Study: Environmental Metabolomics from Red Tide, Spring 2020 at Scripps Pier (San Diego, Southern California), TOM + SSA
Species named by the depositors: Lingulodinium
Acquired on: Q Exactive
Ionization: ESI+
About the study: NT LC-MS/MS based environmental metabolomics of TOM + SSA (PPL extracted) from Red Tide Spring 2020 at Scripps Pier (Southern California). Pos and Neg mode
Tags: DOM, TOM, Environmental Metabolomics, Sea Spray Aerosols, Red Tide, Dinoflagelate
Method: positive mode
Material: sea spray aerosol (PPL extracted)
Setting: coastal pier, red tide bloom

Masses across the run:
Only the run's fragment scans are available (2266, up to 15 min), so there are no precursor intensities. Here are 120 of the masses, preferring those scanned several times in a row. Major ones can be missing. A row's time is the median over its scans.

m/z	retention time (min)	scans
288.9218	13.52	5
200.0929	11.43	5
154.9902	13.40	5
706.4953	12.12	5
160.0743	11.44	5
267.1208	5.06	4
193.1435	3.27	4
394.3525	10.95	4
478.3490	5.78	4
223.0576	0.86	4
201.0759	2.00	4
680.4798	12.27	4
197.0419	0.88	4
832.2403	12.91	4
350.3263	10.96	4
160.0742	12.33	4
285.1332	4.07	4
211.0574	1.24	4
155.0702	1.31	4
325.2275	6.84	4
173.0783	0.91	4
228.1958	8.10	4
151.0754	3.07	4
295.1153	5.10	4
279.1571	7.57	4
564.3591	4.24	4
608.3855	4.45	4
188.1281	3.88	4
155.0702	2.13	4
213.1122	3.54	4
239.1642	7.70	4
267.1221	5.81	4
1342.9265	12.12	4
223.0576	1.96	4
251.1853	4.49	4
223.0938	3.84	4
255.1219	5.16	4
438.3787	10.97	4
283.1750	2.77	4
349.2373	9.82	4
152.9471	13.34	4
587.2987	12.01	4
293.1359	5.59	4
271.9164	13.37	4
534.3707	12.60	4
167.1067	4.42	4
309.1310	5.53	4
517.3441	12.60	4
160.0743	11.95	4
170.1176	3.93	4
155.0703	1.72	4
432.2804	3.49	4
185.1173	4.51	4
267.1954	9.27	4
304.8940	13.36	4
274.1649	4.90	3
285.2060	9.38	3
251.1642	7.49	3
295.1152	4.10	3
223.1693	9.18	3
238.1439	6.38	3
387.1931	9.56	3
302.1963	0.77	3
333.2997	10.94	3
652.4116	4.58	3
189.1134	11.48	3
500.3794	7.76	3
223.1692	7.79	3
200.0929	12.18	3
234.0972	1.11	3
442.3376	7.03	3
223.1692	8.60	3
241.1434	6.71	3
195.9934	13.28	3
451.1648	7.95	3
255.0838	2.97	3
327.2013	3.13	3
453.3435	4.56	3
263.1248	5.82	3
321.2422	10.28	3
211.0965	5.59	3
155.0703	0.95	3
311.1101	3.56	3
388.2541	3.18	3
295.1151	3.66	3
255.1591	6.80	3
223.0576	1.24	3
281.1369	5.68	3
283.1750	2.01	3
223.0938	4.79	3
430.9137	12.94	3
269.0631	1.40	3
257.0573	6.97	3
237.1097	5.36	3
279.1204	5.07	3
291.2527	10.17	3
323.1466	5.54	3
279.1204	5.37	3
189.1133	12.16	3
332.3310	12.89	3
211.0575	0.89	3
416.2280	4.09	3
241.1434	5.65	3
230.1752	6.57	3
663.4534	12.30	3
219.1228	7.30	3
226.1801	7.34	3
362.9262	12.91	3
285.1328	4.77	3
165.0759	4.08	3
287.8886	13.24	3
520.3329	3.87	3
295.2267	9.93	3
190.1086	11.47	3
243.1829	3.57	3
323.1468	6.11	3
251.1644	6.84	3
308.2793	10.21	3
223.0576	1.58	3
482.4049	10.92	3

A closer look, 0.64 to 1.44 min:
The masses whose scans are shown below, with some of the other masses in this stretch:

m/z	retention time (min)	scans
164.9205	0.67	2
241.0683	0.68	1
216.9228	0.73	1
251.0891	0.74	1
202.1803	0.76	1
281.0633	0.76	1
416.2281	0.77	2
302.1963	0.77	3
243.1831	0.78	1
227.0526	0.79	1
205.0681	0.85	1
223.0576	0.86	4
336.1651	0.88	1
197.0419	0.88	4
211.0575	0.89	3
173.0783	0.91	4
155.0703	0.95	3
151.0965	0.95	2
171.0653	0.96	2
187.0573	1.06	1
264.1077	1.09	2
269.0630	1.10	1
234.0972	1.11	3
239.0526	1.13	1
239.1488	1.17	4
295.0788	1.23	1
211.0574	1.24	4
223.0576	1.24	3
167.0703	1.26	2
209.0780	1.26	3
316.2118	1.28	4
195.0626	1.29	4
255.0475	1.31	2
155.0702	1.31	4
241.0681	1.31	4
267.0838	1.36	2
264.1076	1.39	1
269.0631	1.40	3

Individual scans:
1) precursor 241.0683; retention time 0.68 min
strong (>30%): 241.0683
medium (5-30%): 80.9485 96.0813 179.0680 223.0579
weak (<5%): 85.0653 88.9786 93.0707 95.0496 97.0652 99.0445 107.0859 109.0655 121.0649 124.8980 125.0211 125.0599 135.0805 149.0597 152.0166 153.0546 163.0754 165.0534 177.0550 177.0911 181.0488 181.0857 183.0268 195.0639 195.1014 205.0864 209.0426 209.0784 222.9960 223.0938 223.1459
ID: Ion C9H14NaO6+, likely [M+Na]+ of C9H14O6; structure open.

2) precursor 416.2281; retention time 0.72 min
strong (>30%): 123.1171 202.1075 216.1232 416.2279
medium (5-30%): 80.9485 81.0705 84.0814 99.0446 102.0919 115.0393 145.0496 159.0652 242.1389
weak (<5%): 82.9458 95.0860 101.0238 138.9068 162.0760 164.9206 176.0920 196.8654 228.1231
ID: Ion C20H34NO8+, likely [M+H]+ of C20H33NO8; structure open. Estimated probability 0.94.
Peaks: 416.2279 C20H34NO8+ precursor | 242.1389 C12H20NO4+ | 216.1232 C10H18NO4+ | 202.1075 C9H16NO4+ | 159.0652 C7H11O4+ | 145.0496 C6H9O4+ | 123.1171 C9H15+ | 115.0393 C5H7O3+ | 102.0919 C5H12NO+ | 99.0446 C5H7O2+ | 84.0814 C5H10N+ | 81.0705 C6H9+

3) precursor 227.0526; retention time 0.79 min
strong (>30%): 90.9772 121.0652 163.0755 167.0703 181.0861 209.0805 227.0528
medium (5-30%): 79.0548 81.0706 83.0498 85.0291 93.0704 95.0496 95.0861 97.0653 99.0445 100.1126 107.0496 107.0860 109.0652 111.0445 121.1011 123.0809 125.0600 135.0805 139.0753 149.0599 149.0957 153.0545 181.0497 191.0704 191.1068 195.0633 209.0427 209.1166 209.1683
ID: Composition C8H12NaO6+; not identified further. Another ion of the same compound would help confirm this.

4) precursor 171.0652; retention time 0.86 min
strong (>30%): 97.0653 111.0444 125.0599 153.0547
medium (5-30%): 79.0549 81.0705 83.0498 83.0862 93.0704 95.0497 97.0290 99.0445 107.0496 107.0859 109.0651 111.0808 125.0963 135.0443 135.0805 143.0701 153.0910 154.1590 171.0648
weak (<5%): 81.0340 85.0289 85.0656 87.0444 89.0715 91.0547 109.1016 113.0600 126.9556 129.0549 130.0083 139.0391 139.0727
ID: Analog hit: Hydroxyphenyllactic acid | O=C(O)C(O)Cc1ccc(O)cc1 | [M+H]+ | delta -12.0000 | -C. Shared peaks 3, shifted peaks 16. So [M+H]+ of C8H10O4. The scaffold is a hypothesis.
Peaks: 171.0648 C8H11O4+ precursor | 153.0547 C8H9O3+ (H2O lost) | 135.0443 C8H7O2+ (2 H2O lost) | 125.0599 C7H9O2+ (CH2O2 lost) | 113.0600 C6H9O2+ (C2H2O2 lost) | 111.0444 C6H7O2+ (C2H4O2 lost) | 109.0651 C7H9O+ (CH2O3 lost) | 107.0496 C7H7O+ (CH2O2 + H2O lost) | 97.0653 C6H9O+ (C2H2O3 lost) | 95.0497 C6H7O+ (C2H4O3 lost) | 93.0704 C7H9+ (CH2O4 lost) | 91.0547 C7H7+ (CH4O4 lost) | 85.0656 C5H9O+ (C3H2O3 lost) | 85.0289 C4H5O2+ (C4H6O2 lost) | 83.0862 C6H11+ (C2O4 lost) | 83.0498 C5H7O+ (C3H4O3 lost) | 81.0705 C6H9+ (C2H2O4 lost) | 79.0549 C6H7+ (C2H4O4 lost)

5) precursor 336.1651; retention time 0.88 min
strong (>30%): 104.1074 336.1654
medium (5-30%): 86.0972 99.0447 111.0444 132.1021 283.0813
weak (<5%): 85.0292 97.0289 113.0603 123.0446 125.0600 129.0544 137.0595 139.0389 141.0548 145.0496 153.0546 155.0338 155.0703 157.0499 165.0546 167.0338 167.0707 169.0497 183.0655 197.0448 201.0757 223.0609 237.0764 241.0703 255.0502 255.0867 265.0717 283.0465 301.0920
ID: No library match. Ranked ion formulas (unconfirmed): C14H26NO8+, score 0.86. Assuming C14H26NO8+: assigned ions: 157.0499 C7H9O4+, 141.0548 C7H9O3+, 111.0444 C6H7O2+, 99.0447 C5H7O2+.

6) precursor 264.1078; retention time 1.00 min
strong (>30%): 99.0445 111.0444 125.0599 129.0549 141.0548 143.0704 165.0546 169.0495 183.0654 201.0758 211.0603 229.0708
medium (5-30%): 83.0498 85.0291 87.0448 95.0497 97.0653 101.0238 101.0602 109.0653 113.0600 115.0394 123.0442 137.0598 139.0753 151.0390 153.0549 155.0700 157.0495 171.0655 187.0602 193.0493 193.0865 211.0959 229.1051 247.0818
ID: Ion C10H18NO7+, likely [M+NH4]+ of C10H14O7; structure open. Estimated probability 0.98.
Peaks: 247.0818 C10H15O7+ (NH3 lost) | 229.0708 C10H13O6+ (H2O + NH3 lost) | 211.0603 C10H11O5+ (2 H2O + NH3 lost) | 201.0758 C9H13O5+ (CH5NO2 lost) | 193.0493 C10H9O4+ | 187.0602 C8H11O5+ (C2H7NO2 lost) | 183.0654 C9H11O4+ | 171.0655 C8H11O4+ (C2H7NO3 lost) | 169.0495 C8H9O4+ | 165.0546 C9H9O3+ | 157.0495 C7H9O4+ | 155.0700 C8H11O3+ | 153.0549 C8H9O3+ | 151.0390 C8H7O3+ | 143.0704 C7H11O3+ | 141.0548 C7H9O3+ | 139.0753 C8H11O2+ | 137.0598 C8H9O2+ | 129.0549 C6H9O3+ | 125.0599 C7H9O2+ | 123.0442 C7H7O2+ | 115.0394 C5H7O3+ | 113.0600 C6H9O2+ | 111.0444 C6H7O2+ | 109.0653 C7H9O+ | 101.0602 C5H9O2+ | 101.0238 C4H5O3+ | 99.0445 C5H7O2+ | 97.0653 C6H9O+ | 95.0497 C6H7O+ | 87.0448 C4H7O2+ | 85.0291 C4H5O2+ | 83.0498 C5H7O+

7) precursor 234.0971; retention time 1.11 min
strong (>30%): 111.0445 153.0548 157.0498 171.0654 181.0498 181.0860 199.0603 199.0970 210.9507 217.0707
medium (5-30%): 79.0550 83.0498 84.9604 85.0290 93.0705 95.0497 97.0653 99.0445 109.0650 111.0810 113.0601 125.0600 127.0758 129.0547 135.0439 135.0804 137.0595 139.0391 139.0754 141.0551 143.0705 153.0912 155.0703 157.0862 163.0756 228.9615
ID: Ion C9H16NO6+, likely [M+NH4]+ of C9H12O6; structure open. Estimated probability 0.98.
Peaks: 217.0707 C9H13O6+ (NH3 lost) | 199.0603 C9H11O5+ (H2O + NH3 lost) | 181.0498 C9H9O4+ (2 H2O + NH3 lost) | 171.0654 C8H11O4+ (CH5NO2 lost) | 157.0862 C8H13O3+ (CH3NO3 lost) | 157.0498 C7H9O4+ (C2H7NO2 lost) | 155.0703 C8H11O3+ (CH5NO3 lost) | 153.0548 C8H9O3+ | 143.0705 C7H11O3+ (C2H5NO3 lost) | 141.0551 C7H9O3+ (C2H7NO3 lost) | 139.0754 C8H11O2+ (CH5NO4 lost) | 139.0391 C7H7O3+ | 137.0595 C8H9O2+ | 135.0439 C8H7O2+ | 129.0547 C6H9O3+ | 127.0758 C7H11O2+ | 125.0600 C7H9O2+ | 113.0601 C6H9O2+ | 111.0810 C7H11O+ | 111.0445 C6H7O2+ | 109.0650 C7H9O+ | 99.0445 C5H7O2+ | 97.0653 C6H9O+ | 95.0497 C6H7O+ | 93.0705 C7H9+ | 85.0290 C4H5O2+ | 83.0498 C5H7O+ | 79.0550 C6H7+

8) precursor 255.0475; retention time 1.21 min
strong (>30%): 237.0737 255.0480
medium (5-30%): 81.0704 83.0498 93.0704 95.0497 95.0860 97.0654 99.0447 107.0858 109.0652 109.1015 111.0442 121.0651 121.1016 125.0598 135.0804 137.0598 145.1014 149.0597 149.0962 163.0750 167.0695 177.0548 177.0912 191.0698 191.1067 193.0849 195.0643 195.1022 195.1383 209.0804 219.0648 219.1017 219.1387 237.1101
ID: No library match. Formula: undetermined. Fragments with one fitting formula: 125.0598 C7H9O2+, 111.0442 C6H7O2+, 99.0447 C5H7O2+, 97.0654 C6H9O+, 95.0497 C6H7O+, 83.0498 C5H7O+.

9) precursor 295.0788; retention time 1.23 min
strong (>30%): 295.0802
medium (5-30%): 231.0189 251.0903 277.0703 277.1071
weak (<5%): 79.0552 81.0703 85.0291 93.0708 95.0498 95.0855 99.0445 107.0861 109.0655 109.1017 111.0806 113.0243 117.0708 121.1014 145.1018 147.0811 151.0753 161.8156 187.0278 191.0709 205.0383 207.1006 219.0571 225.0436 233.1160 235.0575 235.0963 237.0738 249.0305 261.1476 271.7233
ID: Ion C12H16NaO7+, likely [M+Na]+ of C12H16O7; structure open. Estimated probability 0.84.
Peaks: 295.0802 C12H16NaO7+ precursor | 251.0903 C11H16NaO5+ (CO2 lost) | 237.0738 C10H14NaO5+ (C2H2O2 lost) | 235.0575 C10H12NaO5+ (C2H4O2 lost) | 207.1006 C10H16NaO3+ (C2O4 lost) | 191.0709 C11H11O3+ | 151.0753 C9H11O2+ | 147.0811 C10H11O+ | 117.0708 C9H9+ | 113.0243 C5H5O3+ | 111.0806 C7H11O+ | 109.1017 C8H13+ | 109.0655 C7H9O+ | 107.0861 C8H11+ | 99.0445 C5H7O2+ | 95.0855 C7H11+ | 95.0498 C6H7O+ | 93.0708 C7H9+ | 85.0291 C4H5O2+ | 81.0703 C6H9+ | 79.0552 C6H7+

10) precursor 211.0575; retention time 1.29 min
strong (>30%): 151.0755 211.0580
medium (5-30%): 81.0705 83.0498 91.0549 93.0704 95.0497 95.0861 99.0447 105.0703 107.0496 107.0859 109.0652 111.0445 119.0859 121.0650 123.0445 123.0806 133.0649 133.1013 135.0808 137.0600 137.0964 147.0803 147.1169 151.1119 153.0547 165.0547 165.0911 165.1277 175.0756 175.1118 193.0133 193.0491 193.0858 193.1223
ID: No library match. Formula: undetermined. Fragments with one fitting formula: 111.0445 C6H7O2+, 109.0652 C7H9O+, 99.0447 C5H7O2+, 95.0497 C6H7O+, 83.0498 C5H7O+, 81.0705 C6H9+.

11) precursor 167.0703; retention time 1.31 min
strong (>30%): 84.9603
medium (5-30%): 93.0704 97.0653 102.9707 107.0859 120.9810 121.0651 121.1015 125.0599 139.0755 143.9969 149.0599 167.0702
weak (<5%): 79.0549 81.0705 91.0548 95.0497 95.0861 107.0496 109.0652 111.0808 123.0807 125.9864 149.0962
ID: Ion C9H11O3+, likely [M+H]+ of C9H10O3; structure open. Much of the strong signal is not assigned to this ion.

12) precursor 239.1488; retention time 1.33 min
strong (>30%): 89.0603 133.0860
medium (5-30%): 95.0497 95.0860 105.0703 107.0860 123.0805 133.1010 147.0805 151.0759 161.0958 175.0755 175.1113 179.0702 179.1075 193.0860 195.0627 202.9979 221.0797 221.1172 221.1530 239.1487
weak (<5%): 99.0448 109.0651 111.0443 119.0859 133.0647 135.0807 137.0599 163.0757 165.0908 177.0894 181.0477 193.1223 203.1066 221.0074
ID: [M+H]+ of C10H22O6; a weak lead is pentaethylene glycol, OCCOCCOCCOCCOCCO or something close to it. Estimated probability 0.58. Likely class: Organooxygen compounds.
Possible structures for C10H22O6 [M+H]+ (probability): pentaethylene glycol, OCCOCCOCCOCCOCCO (0.43) | other (0.57)
Peaks: 239.1487 C10H23O6+ precursor | 151.0759 C9H11O2+ | 137.0599 C8H9O2+ | 135.0807 C9H11O+ | 133.0860 C6H13O3+ | 119.0859 C9H11+ | 111.0443 C6H7O2+ | 109.0651 C7H9O+ | 107.0860 C8H11+ | 105.0703 C8H9+ | 99.0448 C5H7O2+ | 95.0860 C7H11+ | 95.0497 C6H7O+ | 89.0603 C4H9O2+

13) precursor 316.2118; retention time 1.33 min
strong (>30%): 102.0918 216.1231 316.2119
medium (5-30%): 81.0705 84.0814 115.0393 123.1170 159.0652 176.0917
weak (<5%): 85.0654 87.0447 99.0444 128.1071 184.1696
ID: [M+H]+ of C16H29NO5; best candidate, uncertain: COC(=O)CCC(=O)OCCN1C(C)(C)CC(O)CC1(C)C. Estimated probability 0.62. Likely class: Fatty Acyls.
Possible structures for C16H29NO5 [M+H]+ (probability): COC(=O)CCC(=O)OCCN1C(C)(C)CC(O)CC1(C)C (0.62) | C=C(CC(=O)OC)OOCCN1C(C)(C)CC(O)CC1(C)C (0.07) | COC(=O)CCC(=O)OCCN1C(C)(C)CCC(O)C1(C)C (0.05) | other (0.26)
Peaks: 316.2119 C16H30NO5+ precursor | 216.1231 C10H18NO4+ | 176.0917 C7H14NO4+ | 159.0652 C7H11O4+ | 128.1071 C7H14NO+ | 123.1170 C9H15+ | 115.0393 C5H7O3+ | 102.0918 C5H12NO+ | 87.0447 C4H7O2+ | 84.0814 C5H10N+ | 81.0705 C6H9+

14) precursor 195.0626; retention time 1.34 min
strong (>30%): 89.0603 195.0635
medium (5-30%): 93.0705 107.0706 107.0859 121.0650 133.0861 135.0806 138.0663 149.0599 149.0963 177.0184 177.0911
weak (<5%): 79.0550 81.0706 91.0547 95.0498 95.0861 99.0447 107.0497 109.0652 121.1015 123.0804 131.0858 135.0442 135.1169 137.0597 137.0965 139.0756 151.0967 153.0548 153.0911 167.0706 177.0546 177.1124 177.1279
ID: Ion formula probably C8H12NaO4+. The call may need more than this one scan. Estimated probability 0.66.
Peaks: 195.0635 C8H12NaO4+ precursor | 121.0650 C8H9O+ | 107.0706 C4H11O3+ (C4HNaO lost) | 95.0498 C6H7O+ | 93.0705 C7H9+ | 89.0603 C4H9O2+

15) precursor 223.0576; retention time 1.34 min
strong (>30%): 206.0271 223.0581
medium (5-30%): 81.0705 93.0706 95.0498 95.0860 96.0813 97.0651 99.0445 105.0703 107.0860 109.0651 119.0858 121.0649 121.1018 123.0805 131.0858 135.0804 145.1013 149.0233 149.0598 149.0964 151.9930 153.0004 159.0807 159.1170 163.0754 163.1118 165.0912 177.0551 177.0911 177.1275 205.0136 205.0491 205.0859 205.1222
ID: Ion C9H12NaO5+, likely [M+Na]+ of C9H12O5; structure open.

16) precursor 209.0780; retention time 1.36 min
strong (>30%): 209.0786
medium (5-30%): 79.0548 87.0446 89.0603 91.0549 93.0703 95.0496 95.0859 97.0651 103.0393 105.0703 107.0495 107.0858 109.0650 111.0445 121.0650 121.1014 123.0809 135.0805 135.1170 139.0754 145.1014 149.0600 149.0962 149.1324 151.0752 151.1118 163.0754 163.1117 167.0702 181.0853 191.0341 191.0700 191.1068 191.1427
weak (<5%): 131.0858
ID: Ion formula probably C9H14NaO4+. Estimated probability 0.58.
Peaks: 209.0786 C9H14NaO4+ precursor | 167.0702 C9H11O3+ | 151.0752 C9H11O2+ | 149.0600 C9H9O2+ | 139.0754 C8H11O2+ (CH3NaO2 lost) | 135.0805 C9H11O+ | 121.0650 C8H9O+ | 111.0445 C6H7O2+ (C3H7NaO2 lost) | 109.0650 C7H9O+ | 107.0858 C8H11+ | 107.0495 C7H7O+ | 105.0703 C8H9+ | 103.0393 C4H7O3+ | 97.0651 C6H9O+ | 95.0859 C7H11+ | 95.0496 C6H7O+ | 93.0703 C7H9+ | 91.0549 C7H7+ | 89.0603 C4H9O2+ | 87.0446 C4H7O2+ | 79.0548 C6H7+

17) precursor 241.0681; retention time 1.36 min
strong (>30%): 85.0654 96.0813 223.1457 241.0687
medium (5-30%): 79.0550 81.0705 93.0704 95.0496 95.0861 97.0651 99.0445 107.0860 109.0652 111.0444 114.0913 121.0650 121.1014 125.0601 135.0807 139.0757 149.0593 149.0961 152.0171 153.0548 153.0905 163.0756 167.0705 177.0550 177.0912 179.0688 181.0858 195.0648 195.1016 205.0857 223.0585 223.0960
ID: Ion C9H14NaO6+, likely [M+Na]+ of C9H14O6; structure open.

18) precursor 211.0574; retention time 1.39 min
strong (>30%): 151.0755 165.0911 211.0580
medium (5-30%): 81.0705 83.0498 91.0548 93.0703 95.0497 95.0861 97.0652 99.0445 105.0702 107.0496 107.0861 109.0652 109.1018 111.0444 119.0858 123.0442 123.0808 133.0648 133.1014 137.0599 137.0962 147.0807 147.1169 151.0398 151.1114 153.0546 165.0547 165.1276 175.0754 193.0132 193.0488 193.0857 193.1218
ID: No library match. Formula: undetermined. Fragments with one fitting formula: 111.0444 C6H7O2+, 109.0652 C7H9O+, 99.0445 C5H7O2+, 97.0652 C6H9O+, 95.0497 C6H7O+, 83.0498 C5H7O+, 81.0705 C6H9+.

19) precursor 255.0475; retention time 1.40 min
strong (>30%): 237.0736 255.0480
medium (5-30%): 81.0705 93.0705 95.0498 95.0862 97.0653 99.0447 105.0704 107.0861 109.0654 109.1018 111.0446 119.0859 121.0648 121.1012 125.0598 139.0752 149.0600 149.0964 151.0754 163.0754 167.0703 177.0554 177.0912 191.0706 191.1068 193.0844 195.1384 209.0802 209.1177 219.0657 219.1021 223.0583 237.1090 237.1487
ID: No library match. Formula: undetermined. Fragments with one fitting formula: 125.0598 C7H9O2+, 111.0446 C6H7O2+, 99.0447 C5H7O2+, 97.0653 C6H9O+, 95.0498 C6H7O+.

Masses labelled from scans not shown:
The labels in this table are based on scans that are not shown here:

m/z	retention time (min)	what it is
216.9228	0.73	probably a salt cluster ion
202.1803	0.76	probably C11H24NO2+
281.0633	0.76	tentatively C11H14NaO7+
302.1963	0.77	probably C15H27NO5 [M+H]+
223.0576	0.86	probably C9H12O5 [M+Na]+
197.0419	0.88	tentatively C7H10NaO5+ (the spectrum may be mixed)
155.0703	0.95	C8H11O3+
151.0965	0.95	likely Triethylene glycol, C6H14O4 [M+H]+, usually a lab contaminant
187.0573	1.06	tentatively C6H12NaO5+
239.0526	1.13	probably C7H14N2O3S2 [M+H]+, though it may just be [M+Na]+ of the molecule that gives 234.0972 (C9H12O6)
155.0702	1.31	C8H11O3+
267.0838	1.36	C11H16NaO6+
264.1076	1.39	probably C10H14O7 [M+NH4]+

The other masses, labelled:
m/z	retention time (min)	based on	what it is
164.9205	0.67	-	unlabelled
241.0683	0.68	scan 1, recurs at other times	probably C9H14O6 [M+Na]+ (perhaps background, or a peak's tail)
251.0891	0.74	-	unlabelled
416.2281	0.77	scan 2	probably C20H33NO8 [M+H]+
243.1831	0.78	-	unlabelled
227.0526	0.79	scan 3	probably C8H12NaO6+
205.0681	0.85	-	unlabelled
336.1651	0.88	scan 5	unlabelled
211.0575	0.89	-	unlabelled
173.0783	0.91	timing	probably [M+Na]+ of the molecule that gives 151.0965 (likely Triethylene glycol), usually a lab contaminant
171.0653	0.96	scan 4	probably C8H10O4 [M+H]+
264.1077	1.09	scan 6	probably C10H14O7 [M+NH4]+
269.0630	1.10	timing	probably [M+Na]+ of the molecule that gives 264.1077 (C10H14O7)
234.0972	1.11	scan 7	probably C9H12O6 [M+NH4]+
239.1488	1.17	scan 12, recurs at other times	tentatively pentaethylene glycol or an isomer, C10H22O6 [M+H]+, usually a lab contaminant (perhaps background, or a peak's tail)
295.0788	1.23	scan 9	probably C12H16O7 [M+Na]+
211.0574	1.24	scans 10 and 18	unlabelled
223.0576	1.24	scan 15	probably C9H12O5 [M+Na]+
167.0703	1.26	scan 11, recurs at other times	probably C9H10O3 [M+H]+ (the spectrum may be mixed) (perhaps background, or a peak's tail)
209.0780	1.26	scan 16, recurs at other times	tentatively C9H14NaO4+ (perhaps background, or a peak's tail)
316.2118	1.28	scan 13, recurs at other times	tentatively COC(=O)CCC(=O)OCCN1C(C)(C)CC(O)CC1(C)C, C16H29NO5 [M+H]+, usually a lab contaminant (perhaps background, or a peak's tail)
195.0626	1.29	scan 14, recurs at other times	tentatively C8H12NaO4+ (perhaps background, or a peak's tail)
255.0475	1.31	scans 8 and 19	unlabelled
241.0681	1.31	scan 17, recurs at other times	probably C9H14O6 [M+Na]+ (perhaps background, or a peak's tail)
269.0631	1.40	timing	probably [M+Na]+ of the molecule that gives 264.1076 (C10H14O7)

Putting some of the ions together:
- At 0.95 min, 2 masses probably come from one molecule, likely Triethylene glycol (C6H14O4), usually a lab contaminant: 151.0965 [M+H]+ and 173.0783 [M+Na]+.
- At 1.09 min, 2 masses probably come from one molecule, C10H14O7: 264.1077 [M+NH4]+ and 269.0630 [M+Na]+.
- At 1.39 min, 2 masses probably come from one molecule, C10H14O7: 264.1076 [M+NH4]+ and 269.0631 [M+Na]+.